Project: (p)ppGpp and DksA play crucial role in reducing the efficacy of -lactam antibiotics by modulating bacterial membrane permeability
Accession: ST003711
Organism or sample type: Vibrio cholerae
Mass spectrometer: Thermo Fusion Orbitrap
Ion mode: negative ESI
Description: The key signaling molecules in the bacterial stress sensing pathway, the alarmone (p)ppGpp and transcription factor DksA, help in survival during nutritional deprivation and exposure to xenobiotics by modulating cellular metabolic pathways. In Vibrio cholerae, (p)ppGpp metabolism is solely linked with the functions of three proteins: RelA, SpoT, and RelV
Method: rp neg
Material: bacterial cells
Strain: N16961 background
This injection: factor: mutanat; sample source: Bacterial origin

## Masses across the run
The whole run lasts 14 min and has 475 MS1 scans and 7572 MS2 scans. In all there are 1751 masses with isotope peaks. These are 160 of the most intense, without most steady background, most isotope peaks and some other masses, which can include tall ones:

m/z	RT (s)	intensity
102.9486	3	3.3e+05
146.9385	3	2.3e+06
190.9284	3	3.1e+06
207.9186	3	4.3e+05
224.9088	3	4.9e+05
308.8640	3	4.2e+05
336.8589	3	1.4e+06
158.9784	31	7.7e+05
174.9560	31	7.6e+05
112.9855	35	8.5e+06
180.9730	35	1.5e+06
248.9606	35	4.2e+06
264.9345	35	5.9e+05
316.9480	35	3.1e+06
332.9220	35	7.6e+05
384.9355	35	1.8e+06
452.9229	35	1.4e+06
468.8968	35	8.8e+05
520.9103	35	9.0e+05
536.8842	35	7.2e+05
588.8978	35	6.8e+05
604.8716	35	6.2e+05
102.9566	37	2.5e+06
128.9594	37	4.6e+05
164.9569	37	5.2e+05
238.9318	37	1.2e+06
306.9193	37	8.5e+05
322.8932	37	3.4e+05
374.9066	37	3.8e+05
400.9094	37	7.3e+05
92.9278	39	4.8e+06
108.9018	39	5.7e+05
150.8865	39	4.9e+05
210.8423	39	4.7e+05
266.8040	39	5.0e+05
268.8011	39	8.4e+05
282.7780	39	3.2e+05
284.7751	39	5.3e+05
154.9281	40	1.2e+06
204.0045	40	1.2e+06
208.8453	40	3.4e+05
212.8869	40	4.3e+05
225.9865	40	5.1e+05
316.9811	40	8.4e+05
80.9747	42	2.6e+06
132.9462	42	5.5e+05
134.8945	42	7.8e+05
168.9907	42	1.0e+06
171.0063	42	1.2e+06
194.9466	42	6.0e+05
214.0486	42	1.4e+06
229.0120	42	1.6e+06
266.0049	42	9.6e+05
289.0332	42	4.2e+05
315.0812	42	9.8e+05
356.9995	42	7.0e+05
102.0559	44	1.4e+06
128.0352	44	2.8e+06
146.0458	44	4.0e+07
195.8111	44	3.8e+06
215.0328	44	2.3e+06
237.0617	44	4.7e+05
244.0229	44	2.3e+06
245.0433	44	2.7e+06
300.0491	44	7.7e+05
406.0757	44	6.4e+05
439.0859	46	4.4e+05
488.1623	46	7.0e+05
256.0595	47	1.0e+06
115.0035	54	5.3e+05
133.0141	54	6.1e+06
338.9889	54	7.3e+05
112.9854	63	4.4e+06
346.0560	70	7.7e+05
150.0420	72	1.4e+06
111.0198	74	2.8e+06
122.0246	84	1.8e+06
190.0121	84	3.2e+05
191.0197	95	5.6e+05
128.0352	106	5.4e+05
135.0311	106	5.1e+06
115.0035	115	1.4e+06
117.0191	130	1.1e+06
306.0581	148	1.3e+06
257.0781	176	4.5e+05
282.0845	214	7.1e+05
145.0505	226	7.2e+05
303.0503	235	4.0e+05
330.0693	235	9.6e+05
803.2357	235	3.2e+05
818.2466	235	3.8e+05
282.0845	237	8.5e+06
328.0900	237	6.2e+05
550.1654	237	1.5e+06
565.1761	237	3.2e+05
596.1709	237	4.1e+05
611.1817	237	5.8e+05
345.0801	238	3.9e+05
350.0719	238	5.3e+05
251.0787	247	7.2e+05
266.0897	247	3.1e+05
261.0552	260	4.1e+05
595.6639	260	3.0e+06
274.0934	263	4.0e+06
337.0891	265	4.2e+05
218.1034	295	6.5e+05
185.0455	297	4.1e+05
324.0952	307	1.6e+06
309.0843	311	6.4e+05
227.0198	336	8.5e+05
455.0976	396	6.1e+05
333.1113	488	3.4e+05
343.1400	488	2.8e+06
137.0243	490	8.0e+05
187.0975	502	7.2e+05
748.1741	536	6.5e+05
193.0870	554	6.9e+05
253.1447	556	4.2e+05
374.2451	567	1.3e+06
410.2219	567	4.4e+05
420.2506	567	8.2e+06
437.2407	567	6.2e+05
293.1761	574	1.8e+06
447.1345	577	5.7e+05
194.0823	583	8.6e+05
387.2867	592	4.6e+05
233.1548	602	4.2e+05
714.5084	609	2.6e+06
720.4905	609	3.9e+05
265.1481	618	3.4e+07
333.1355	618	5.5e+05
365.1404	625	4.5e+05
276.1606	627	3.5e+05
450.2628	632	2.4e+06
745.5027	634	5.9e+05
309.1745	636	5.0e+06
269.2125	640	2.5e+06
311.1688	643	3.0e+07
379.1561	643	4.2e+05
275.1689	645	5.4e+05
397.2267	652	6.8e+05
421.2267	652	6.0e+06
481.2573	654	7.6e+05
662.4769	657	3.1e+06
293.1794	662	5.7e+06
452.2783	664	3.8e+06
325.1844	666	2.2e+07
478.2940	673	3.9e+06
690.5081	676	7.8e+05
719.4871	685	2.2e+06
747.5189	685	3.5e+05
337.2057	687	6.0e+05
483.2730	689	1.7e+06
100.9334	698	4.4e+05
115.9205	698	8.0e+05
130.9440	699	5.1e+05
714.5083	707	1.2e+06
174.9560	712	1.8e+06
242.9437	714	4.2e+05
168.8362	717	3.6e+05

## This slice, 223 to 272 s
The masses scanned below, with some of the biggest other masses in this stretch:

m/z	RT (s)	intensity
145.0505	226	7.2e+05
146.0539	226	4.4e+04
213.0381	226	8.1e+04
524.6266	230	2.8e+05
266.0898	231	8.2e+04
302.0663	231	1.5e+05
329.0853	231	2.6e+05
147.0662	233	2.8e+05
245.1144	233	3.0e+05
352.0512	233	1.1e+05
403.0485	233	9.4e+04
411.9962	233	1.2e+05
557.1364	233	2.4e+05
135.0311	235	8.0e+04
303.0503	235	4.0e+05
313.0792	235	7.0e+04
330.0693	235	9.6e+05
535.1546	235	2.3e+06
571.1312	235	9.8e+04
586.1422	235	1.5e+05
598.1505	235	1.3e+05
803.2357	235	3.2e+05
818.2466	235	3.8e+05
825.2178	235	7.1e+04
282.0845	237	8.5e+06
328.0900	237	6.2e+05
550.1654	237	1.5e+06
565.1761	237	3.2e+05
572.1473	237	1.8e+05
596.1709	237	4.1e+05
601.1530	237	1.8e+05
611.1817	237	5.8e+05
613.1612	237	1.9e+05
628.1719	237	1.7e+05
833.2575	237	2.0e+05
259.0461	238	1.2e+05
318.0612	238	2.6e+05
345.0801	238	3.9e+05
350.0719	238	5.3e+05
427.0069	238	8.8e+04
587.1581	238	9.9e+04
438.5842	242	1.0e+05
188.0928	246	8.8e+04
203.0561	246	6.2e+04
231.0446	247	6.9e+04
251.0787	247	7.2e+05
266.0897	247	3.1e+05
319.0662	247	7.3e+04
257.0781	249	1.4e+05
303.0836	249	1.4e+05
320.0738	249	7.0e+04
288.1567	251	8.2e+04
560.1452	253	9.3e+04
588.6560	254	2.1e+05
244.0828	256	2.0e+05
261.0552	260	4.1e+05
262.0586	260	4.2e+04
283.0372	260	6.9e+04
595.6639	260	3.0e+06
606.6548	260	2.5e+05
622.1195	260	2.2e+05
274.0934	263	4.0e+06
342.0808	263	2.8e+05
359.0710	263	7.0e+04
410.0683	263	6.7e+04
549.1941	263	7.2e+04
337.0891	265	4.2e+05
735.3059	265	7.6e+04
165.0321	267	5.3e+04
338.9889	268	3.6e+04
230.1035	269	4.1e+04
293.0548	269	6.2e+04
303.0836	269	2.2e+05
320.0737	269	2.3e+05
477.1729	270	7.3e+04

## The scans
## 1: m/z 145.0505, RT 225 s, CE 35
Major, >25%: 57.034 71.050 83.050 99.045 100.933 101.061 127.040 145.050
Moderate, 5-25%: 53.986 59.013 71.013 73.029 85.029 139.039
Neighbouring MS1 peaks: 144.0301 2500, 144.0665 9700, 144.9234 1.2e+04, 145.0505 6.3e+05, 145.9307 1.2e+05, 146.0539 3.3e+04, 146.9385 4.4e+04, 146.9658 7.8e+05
The ion is C6H9O4-.
Assigned peaks:
  57.034 = C3H5O-
  59.013 = C2H3O2-
  71.013 = C3H3O2-
  71.050 = C4H7O-
  73.029 = C3H5O2-
  83.050 = C5H7O-
  85.029 = C4H5O2-
  99.045 = C5H7O2-
  101.061 = C5H9O2-
  127.040 = C6H7O3-
  145.050 = C6H9O4- precursor

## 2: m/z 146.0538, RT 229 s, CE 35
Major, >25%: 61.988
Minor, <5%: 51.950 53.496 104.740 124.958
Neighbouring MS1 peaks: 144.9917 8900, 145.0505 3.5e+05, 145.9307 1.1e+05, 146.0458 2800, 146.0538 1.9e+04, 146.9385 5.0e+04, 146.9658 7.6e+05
Best ion formula, uncertain: C6H9O4-. The selected precursor is its M+1 isotope peak. The spectrum may be mixed.

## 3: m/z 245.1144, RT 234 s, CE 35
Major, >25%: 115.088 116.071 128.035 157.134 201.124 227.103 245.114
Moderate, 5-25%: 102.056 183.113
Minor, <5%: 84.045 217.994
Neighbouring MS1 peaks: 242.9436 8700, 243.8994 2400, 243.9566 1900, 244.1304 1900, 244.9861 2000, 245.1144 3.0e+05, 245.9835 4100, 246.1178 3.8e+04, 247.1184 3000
[M-H]-, C10H18N2O5, CC(C)C(N)C(=O)NC(CCC(=O)O)C(=O)O, Val-Glu [level 2].
Assigned peaks:
  84.045 = C4H6NO-
  102.056 = C4H8NO2-
  115.088 = C5H11N2O-
  116.071 = C5H10NO2-
  128.035 = C5H6NO3-
  157.134 = C8H17N2O-
  183.113 = C9H15N2O2-
  201.124 = C9H17N2O3-
  227.103 = C10H15N2O4-
  245.114 = C10H17N2O5- precursor

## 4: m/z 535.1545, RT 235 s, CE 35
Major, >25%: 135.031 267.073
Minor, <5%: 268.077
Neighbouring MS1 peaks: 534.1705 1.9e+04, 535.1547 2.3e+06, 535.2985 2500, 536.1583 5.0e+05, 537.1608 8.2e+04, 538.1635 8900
The ion is C20H23N8O10-.
Assigned peaks:
  135.031 = C5H3N4O-

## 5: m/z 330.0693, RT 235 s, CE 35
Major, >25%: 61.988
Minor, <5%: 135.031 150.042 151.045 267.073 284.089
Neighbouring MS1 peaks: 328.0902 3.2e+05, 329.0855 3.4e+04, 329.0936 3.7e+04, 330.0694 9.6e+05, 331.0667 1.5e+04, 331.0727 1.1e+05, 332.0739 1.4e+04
Precursor ion composition C10H12N5O8-; no structure assigned.

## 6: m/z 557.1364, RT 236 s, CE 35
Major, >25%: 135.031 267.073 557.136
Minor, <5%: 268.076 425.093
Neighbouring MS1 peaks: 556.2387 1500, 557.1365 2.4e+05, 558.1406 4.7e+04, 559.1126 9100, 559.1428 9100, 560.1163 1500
The ion is C20H22N8NaO10-. Another ion of the same compound would help confirm this.
Assigned peaks:
  135.031 = C5H3N4O-
  267.073 = C10H11N4O5-
  557.136 = C20H22N8NaO10- precursor

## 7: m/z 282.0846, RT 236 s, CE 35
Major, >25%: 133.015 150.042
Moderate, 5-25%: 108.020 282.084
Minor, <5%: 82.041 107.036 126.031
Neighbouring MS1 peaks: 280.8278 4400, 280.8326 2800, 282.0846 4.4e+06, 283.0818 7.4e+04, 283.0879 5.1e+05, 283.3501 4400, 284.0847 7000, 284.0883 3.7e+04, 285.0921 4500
[M-H]- of Guanosine (C10H13N5O5); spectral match. Nc1nc(=O)c2ncn(C3OC(CO)C(O)C3O)c2[nH]1.
Assigned peaks:
  82.041 = C3H4N3-
  107.036 = C4H3N4-
  108.020 = C4H2N3O-
  126.031 = C4H4N3O2-
  150.042 = C5H4N5O-
  282.084 = C10H12N5O5- precursor

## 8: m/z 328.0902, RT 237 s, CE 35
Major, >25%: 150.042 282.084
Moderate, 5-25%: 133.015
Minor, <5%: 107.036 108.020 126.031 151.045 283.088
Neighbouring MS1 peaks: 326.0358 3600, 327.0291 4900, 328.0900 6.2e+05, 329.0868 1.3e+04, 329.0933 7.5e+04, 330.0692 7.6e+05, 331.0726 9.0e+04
Comes out with scan 7, and the two masses fit one molecule, C10H13N5O5, as [M-H]- there and [M+HCOO]- here. So this ion is probably C11H14N5O7-.
Assigned peaks:
  108.020 = C4H2N3O-
  150.042 = C5H4N5O-
  282.084 = C10H12N5O5-

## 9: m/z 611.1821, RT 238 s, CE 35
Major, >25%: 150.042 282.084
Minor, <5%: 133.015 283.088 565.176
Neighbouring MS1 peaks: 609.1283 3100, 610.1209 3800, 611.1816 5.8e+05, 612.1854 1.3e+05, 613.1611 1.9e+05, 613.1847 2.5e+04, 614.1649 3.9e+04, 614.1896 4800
The ion is C21H27N10O12-. Another ion of the same compound would help confirm this.
Assigned peaks:
  150.042 = C5H4N5O-
  282.084 = C10H12N5O5-

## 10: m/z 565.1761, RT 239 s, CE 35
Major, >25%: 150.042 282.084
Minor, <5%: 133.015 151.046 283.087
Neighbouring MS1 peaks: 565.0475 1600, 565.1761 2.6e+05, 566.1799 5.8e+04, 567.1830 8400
Elutes with scan 7, and together they fit one molecule, C10H13N5O5, as [M-H]- there and [2M-H]- here. That would make the ion C20H25N10O10-.
Assigned peaks:
  150.042 = C5H4N5O-
  282.084 = C10H12N5O5-

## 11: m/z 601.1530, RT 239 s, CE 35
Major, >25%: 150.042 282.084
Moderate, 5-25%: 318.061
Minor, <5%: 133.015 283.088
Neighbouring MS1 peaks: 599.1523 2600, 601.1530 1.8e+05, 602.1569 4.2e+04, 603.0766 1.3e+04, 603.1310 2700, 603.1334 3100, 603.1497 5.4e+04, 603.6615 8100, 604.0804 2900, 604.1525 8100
Appears at about the same time as scan 9, and the two masses fit one molecule, C20H26N10O10, as [M+HCOO]- there and [M+Cl]- here. That would make the ion C20H26ClN10O10-.
Assigned peaks:
  150.042 = C5H4N5O-
  282.084 = C10H12N5O5-

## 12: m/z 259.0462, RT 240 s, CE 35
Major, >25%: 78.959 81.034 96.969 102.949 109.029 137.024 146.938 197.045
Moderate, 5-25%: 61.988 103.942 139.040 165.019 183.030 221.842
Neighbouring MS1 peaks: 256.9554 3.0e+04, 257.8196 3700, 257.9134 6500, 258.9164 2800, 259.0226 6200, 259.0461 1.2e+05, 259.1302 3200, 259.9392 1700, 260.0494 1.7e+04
No confident formula. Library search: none.

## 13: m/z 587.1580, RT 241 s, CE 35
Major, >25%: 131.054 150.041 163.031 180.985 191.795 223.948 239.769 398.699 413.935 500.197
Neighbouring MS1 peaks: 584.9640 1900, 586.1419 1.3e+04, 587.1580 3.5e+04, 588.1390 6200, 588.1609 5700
Elutes with scan 7, and the two masses fit one molecule, C10H13N5O5, as [M-H]- there and [2M+Na-2H]- here. That would make the ion C20H24N10NaO10-.

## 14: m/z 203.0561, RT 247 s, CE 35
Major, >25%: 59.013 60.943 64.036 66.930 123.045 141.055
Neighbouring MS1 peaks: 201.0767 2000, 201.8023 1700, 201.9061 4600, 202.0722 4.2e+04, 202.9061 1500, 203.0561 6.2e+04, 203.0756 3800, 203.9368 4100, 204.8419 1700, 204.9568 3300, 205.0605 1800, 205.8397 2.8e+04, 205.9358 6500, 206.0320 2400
The ion is C8H11O6-.
Assigned peaks:
  59.013 = C2H3O2-
  123.045 = C7H7O2-
  141.055 = C7H9O3-

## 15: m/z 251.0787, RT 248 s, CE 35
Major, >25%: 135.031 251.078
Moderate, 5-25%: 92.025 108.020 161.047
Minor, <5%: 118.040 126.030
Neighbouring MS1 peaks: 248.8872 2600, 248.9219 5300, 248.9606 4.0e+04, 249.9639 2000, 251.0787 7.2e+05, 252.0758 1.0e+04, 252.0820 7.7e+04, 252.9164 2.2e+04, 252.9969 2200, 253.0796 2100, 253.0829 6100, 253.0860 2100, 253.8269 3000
[M-H]- of Deoxyinosine (C10H12N4O4); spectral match. O=c1[nH]cnc2c1ncn2C1CC(O)C(CO)O1 Regioisomers cannot be ruled out by MS2.
Assigned peaks:
  92.025 = C4H2N3-
  108.020 = C4H2N3O-
  118.040 = C6H4N3-
  126.030 = C4H4N3O2-
  135.031 = C5H3N4O-
  161.047 = C7H5N4O-
  251.078 = C10H11N4O4- precursor

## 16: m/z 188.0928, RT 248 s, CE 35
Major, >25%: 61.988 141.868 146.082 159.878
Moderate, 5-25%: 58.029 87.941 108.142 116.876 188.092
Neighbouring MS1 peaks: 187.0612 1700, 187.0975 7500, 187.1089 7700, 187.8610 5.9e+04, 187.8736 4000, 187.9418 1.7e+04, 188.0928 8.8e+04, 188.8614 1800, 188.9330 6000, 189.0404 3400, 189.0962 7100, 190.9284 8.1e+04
The ion is C8H14NO4-.
Assigned peaks:
  58.029 = C2H4NO-
  146.082 = C6H12NO3-
  188.092 = C8H14NO4- precursor

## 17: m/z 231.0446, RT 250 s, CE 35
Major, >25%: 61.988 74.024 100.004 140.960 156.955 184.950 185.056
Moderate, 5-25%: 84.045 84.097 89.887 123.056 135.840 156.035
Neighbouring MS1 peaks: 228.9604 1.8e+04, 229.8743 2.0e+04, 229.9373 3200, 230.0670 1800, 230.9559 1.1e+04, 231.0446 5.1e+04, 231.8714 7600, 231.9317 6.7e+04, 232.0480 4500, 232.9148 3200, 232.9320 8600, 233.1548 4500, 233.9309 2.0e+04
The ion is C8H11N2O4S-.
Assigned peaks:
  74.024 = C2H4NO2-
  84.045 = C4H6NO-
  100.004 = C3H2NO3-
  123.056 = C6H7N2O-
  156.035 = C6H8N2OS-•
  185.056 = C7H9N2O4-

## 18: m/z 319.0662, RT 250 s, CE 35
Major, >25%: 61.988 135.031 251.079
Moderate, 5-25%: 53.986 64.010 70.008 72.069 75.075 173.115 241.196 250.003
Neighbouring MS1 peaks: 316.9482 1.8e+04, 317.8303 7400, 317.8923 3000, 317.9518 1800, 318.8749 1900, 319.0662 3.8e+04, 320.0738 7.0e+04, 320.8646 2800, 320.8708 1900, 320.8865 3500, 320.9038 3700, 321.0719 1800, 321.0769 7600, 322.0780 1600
Elutes with scan 15, and the two masses fit one molecule, C10H12N4O4, as [M-H]- there and [M-H+HCOONa]- here. That would make the ion C11H12N4NaO6-.
Assigned peaks:
  135.031 = C5H3N4O-
  251.079 = C10H11N4O4-

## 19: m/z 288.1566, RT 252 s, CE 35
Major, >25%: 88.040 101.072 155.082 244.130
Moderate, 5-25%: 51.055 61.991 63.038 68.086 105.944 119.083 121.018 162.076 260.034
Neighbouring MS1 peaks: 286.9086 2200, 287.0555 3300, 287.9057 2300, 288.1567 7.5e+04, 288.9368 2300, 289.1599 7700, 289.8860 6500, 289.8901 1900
The ion is C12H22N3O5-.
Assigned peaks:
  88.040 = C3H6NO2-
  101.072 = C4H9N2O-
  119.083 = C4H11N2O2-
  155.082 = C7H11N2O2-
  244.130 = C10H18N3O4-

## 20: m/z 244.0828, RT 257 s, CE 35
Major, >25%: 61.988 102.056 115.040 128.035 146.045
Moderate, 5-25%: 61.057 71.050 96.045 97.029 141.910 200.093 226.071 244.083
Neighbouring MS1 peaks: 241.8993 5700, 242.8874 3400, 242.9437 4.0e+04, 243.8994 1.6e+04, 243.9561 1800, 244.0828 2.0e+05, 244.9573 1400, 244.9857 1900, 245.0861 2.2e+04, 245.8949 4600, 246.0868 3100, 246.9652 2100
The ion is C10H14NO6-. Likely class: Carboxylic acids and derivatives.
Assigned peaks:
  71.050 = C4H7O-
  96.045 = C5H6NO-
  97.029 = C5H5O2-
  102.056 = C4H8NO2-
  115.040 = C5H7O3-
  128.035 = C5H6NO3-
  146.045 = C5H8NO4-
  200.093 = C9H14NO4-
  226.071 = C10H12NO5-
  244.083 = C10H14NO6- precursor

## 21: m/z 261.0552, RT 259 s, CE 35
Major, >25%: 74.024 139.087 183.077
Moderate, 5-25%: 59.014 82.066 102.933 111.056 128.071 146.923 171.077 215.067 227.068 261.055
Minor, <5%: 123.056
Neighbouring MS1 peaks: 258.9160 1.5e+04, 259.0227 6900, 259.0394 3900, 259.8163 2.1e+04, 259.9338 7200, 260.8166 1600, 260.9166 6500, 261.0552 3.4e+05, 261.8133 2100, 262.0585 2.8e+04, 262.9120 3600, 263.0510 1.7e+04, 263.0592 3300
Likely formula C9H14N2O5S ([M-H]-, ion C9H13N2O5S-).
Ranked candidates for C9H14N2O5S [M-H]-:
  0.14 O=C(O)CNC(=O)C1CCSCC(C(=O)O)N1 (in silico)
  0.03 2-(1,3-thiazolidine-4-carbonylamino)pentanedioic acid, O=C(O)CCC(NC(=O)C1CSCN1)C(=O)O
  0.83 none of these
Assigned peaks:
  59.014 = C2H3O2-
  74.024 = C2H4NO2-
  82.066 = C5H8N-
  111.056 = C5H7N2O-
  123.056 = C6H7N2O-
  128.071 = C6H10NO2-
  139.087 = C7H11N2O-
  171.077 = C7H11N2O3-
  183.077 = C8H11N2O3-
  215.067 = C8H11N2O5-
  227.068 = C9H11N2O5-
  261.055 = C9H13N2O5S- precursor

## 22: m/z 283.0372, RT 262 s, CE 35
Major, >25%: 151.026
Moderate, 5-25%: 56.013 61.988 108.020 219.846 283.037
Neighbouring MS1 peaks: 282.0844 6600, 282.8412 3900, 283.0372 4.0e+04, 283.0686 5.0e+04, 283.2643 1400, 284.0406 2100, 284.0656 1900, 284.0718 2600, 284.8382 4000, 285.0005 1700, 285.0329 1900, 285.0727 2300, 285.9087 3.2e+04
Comes out with scan 21, and the two masses fit one molecule, C9H14N2O5S, as [M-H]- there and [M+Na-2H]- here. That would make the ion C9H12N2NaO5S-.

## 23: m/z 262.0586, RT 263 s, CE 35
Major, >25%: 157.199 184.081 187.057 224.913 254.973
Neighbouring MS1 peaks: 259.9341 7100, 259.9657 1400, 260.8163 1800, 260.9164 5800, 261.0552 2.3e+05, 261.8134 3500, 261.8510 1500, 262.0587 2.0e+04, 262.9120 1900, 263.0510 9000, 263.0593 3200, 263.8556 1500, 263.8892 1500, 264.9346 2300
The ion is C9H13N2O5S-. The selected precursor is its M+1 isotope peak.

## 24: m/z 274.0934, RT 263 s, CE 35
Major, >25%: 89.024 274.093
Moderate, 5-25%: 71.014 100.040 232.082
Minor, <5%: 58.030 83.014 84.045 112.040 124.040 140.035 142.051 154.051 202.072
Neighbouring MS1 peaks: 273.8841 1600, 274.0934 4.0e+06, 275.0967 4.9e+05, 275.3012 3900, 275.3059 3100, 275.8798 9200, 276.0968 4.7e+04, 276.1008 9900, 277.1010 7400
The ion is C11H16NO7-.
Assigned peaks:
  71.014 = C3H3O2-
  89.024 = C3H5O3-
  100.040 = C4H6NO2-
  112.040 = C5H6NO2-
  202.072 = C8H12NO5-
  232.082 = C9H14NO6-
  274.093 = C11H16NO7- precursor

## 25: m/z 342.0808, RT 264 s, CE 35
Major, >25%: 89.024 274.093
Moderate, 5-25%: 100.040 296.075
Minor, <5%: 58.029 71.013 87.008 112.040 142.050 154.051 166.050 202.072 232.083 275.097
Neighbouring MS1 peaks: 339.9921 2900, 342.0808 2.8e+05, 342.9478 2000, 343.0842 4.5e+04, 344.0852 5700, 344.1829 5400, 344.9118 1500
Comes out with scan 24, and together they fit one molecule, C11H17NO7, as [M-H]- there and [M-H+HCOONa]- here. So this ion is probably C12H17NNaO9-.
Assigned peaks:
  89.024 = C3H5O3-
  100.040 = C4H6NO2-
  232.083 = C9H14NO6-
  274.093 = C11H16NO7-
  296.075 = C11H15NNaO7-

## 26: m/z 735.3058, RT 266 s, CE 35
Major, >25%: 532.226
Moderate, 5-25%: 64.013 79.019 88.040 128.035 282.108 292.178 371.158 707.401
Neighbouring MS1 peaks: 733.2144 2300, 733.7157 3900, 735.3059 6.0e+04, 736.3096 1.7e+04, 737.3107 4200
Level 4: C38H44F3N6O4P | [M-H]-.
Assigned peaks:
  282.108 = C8H20F3NO4P-

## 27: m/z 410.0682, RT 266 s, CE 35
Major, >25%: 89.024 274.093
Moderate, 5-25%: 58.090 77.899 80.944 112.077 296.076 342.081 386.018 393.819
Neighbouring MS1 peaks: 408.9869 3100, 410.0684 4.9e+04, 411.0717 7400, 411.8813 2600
No confident formula. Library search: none.

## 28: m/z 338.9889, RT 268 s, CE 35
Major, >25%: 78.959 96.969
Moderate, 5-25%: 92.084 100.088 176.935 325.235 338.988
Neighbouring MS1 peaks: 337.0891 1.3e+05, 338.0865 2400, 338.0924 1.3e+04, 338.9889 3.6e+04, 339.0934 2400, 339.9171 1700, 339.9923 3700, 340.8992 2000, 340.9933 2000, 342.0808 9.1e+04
Likely formula C6H14O12P2 ([M-H]-, ion C6H13O12P2-).
Assigned peaks:
  78.959 = O3P-
  96.969 = H2O4P-
  338.988 = C6H13O12P2- precursor

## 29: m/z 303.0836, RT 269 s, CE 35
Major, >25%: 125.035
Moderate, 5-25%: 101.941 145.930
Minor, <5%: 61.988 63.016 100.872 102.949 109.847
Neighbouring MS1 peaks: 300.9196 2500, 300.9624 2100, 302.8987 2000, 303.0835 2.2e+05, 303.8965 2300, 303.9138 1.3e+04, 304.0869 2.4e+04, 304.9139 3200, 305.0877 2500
The ion is C11H15N2O8-.
Assigned peaks:
  125.035 = C5H5N2O2-

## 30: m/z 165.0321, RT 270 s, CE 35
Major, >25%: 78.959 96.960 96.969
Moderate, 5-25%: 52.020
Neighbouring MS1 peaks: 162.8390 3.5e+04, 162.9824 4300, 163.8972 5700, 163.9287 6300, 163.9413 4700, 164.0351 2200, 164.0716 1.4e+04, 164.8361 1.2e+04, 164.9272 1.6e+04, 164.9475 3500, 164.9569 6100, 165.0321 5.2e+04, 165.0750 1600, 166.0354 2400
Likely formula C5H11O4P ([M-H]-, ion C5H10O4P-).
Ranked candidates for C5H11O4P [M-H]-:
  0.13 dimethylallyl phosphate, CC(C)=CCOP(=O)(O)O
  0.87 none of these
Assigned peaks:
  78.959 = O3P-
  96.969 = H2O4P-

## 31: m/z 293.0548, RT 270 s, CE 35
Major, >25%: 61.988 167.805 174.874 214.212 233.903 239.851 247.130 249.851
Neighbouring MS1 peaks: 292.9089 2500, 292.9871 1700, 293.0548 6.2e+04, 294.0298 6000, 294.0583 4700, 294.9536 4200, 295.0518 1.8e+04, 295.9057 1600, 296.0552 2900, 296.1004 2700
Elutes with scan 29, and together they fit one molecule, C10H14N2O6, as [M+HCOO]- there and [M+Cl]- here. Without that clue: Likely inorganic or metal-containing ion.

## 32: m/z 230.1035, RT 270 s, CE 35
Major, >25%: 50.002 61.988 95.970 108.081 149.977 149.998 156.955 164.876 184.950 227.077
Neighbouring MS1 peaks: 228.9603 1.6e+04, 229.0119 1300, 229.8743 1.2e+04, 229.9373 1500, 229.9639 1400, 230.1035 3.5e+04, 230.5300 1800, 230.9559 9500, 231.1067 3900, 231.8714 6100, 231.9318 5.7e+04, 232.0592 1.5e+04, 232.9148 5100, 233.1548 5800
Best ion formula, uncertain: C10H16NO5-. This scan alone may not settle the call. Some main peaks are unassigned, so the spectrum may be mixed.

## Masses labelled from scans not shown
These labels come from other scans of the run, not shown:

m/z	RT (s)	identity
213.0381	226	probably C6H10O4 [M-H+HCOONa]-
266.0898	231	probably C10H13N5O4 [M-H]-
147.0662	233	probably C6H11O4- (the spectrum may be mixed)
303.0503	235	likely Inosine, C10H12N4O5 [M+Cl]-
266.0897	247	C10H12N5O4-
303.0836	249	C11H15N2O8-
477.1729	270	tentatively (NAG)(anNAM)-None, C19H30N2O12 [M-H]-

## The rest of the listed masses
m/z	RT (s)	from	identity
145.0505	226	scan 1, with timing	probably [M-H]- of the molecule that gives 213.0381 (C6H10O4)
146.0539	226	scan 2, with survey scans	probably an isotope peak of 145.0505
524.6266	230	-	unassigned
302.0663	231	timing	probably [M+Cl]- of the molecule that gives 266.0898 (C10H13N5O4)
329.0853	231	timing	probably [M+NO3]- of the molecule that gives 266.0898 (C10H13N5O4)
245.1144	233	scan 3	putatively Val-Glu, C10H18N2O5 [M-H]-
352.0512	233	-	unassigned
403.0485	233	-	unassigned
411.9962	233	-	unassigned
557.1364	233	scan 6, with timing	probably [2M+Na-2H]- of the molecule that gives 303.0503 (likely Inosine)
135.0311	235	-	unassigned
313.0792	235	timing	probably [M+HCOO]- of the molecule that gives 303.0503 (likely Inosine)
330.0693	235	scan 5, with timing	probably [M+NO3]- of the molecule that gives 303.0503 (likely Inosine)
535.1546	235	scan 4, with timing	probably [2M-H]- of the molecule that gives 303.0503 (likely Inosine)
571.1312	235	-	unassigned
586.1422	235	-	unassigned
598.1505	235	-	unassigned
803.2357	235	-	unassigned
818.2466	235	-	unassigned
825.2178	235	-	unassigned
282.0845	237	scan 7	putatively Guanosine, C10H13N5O5 [M-H]-
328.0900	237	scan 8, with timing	probably [M+HCOO]- of the molecule that gives 282.0845 (putatively Guanosine)
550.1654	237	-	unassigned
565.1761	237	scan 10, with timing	probably [2M-H]- of the molecule that gives 282.0845 (putatively Guanosine)
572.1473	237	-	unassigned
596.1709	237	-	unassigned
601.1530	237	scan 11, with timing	probably [M+Cl]- of the molecule that gives 611.1817 (C20H26N10O10)
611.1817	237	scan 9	probably C21H27N10O12-, which with 601.1530 and 628.1719 fits [M+HCOO]- of C20H26N10O10
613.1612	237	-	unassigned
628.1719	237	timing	probably [M+NO3]- of the molecule that gives 611.1817 (C20H26N10O10)
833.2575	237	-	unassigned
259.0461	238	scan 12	unassigned
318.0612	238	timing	probably [M+Cl]- of the molecule that gives 282.0845 (putatively Guanosine)
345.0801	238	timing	probably [M+NO3]- of the molecule that gives 282.0845 (putatively Guanosine)
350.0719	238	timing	probably [M-H+HCOONa]- of the molecule that gives 282.0845 (putatively Guanosine)
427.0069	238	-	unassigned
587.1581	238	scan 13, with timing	probably [2M+Na-2H]- of the molecule that gives 282.0845 (putatively Guanosine)
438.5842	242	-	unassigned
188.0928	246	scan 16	C8H14NO4-
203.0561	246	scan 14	C8H11O6-
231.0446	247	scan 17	C8H11N2O4S-
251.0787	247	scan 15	putatively Deoxyinosine, C10H12N4O4 [M-H]-
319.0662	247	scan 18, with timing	probably [M-H+HCOONa]- of the molecule that gives 251.0787 (putatively Deoxyinosine)
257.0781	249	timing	probably [M-H]- of the molecule that gives 303.0836 (C10H14N2O6)
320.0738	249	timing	probably [M+NO3]- of the molecule that gives 303.0836 (C10H14N2O6)
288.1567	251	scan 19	C12H22N3O5-
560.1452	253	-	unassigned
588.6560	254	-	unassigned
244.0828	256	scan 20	C10H14NO6-
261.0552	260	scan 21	probably C9H14N2O5S [M-H]-
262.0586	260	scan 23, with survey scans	probably an isotope peak of 261.0552
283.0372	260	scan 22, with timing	probably [M+Na-2H]- of the molecule that gives 261.0552 (C9H14N2O5S)
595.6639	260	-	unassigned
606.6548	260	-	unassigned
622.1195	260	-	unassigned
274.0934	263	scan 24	C11H16NO7-, which with 337.0891, 342.0808 and 549.1941 fits [M-H]- of C11H17NO7
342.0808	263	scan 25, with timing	probably [M-H+HCOONa]- of the molecule that gives 274.0934 (C11H17NO7)
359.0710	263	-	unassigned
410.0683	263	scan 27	unassigned
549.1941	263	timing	probably [2M-H]- of the molecule that gives 274.0934 (C11H17NO7)
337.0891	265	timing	probably [M+NO3]- of the molecule that gives 274.0934 (C11H17NO7)
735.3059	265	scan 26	probably C38H44F3N6O4P [M-H]-
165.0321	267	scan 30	probably C5H11O4P [M-H]-
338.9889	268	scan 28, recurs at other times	probably C6H14O12P2 [M-H]- (perhaps background, or a peak's tail)
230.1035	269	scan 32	tentatively C10H16NO5- (the spectrum may be mixed)
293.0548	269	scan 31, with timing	probably [M+Cl]- of the molecule that gives 303.0836 (C10H14N2O6)
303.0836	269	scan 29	C11H15N2O8-, which with 293.0548 and 320.0737 fits [M+HCOO]- of C10H14N2O6
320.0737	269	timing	probably [M+NO3]- of the molecule that gives 303.0836 (C10H14N2O6)

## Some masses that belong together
- At 226 s, 2 masses probably come from one molecule, C6H10O4: 213.0381 [M-H+HCOONa]- and 145.0505 [M-H]-.
- At 231 s, 3 masses probably come from one molecule, C10H13N5O4: 266.0898 [M-H]-, 302.0663 [M+Cl]- and 329.0853 [M+NO3]-.
- At 235 s, 5 masses probably come from one molecule, likely Inosine (C10H12N4O5): 303.0503 [M+Cl]-, 313.0792 [M+HCOO]-, 330.0693 [M+NO3]-, 535.1546 [2M-H]- and 557.1364 [2M+Na-2H]-.
- At 237 s, 7 masses probably come from one molecule, putatively Guanosine (C10H13N5O5): 282.0845 [M-H]-, 328.0900 [M+HCOO]-, 318.0612 [M+Cl]-, 345.0801 [M+NO3]-, 350.0719 [M-H+HCOONa]-, 565.1761 [2M-H]- and 587.1581 [2M+Na-2H]-.
- At 237 s, 3 masses probably come from one molecule, C20H26N10O10: 611.1817 [M+HCOO]-, 601.1530 [M+Cl]- and 628.1719 [M+NO3]-.
- At 247 s, 2 masses probably come from one molecule, putatively Deoxyinosine (C10H12N4O4): 251.0787 [M-H]- and 319.0662 [M-H+HCOONa]-.
- At 249 s, 3 masses probably come from one molecule, C10H14N2O6: 303.0836 [M+HCOO]-, 257.0781 [M-H]- and 320.0738 [M+NO3]-.
- At 260 s, 2 masses probably come from one molecule, C9H14N2O5S: 261.0552 [M-H]- and 283.0372 [M+Na-2H]-.
- At 263 s, 4 masses probably come from one molecule, C11H17NO7: 274.0934 [M-H]-, 337.0891 [M+NO3]-, 342.0808 [M-H+HCOONa]- and 549.1941 [2M-H]-.
- At 269 s, 3 masses probably come from one molecule, C10H14N2O6: 303.0836 [M+HCOO]-, 293.0548 [M+Cl]- and 320.0737 [M+NO3]-.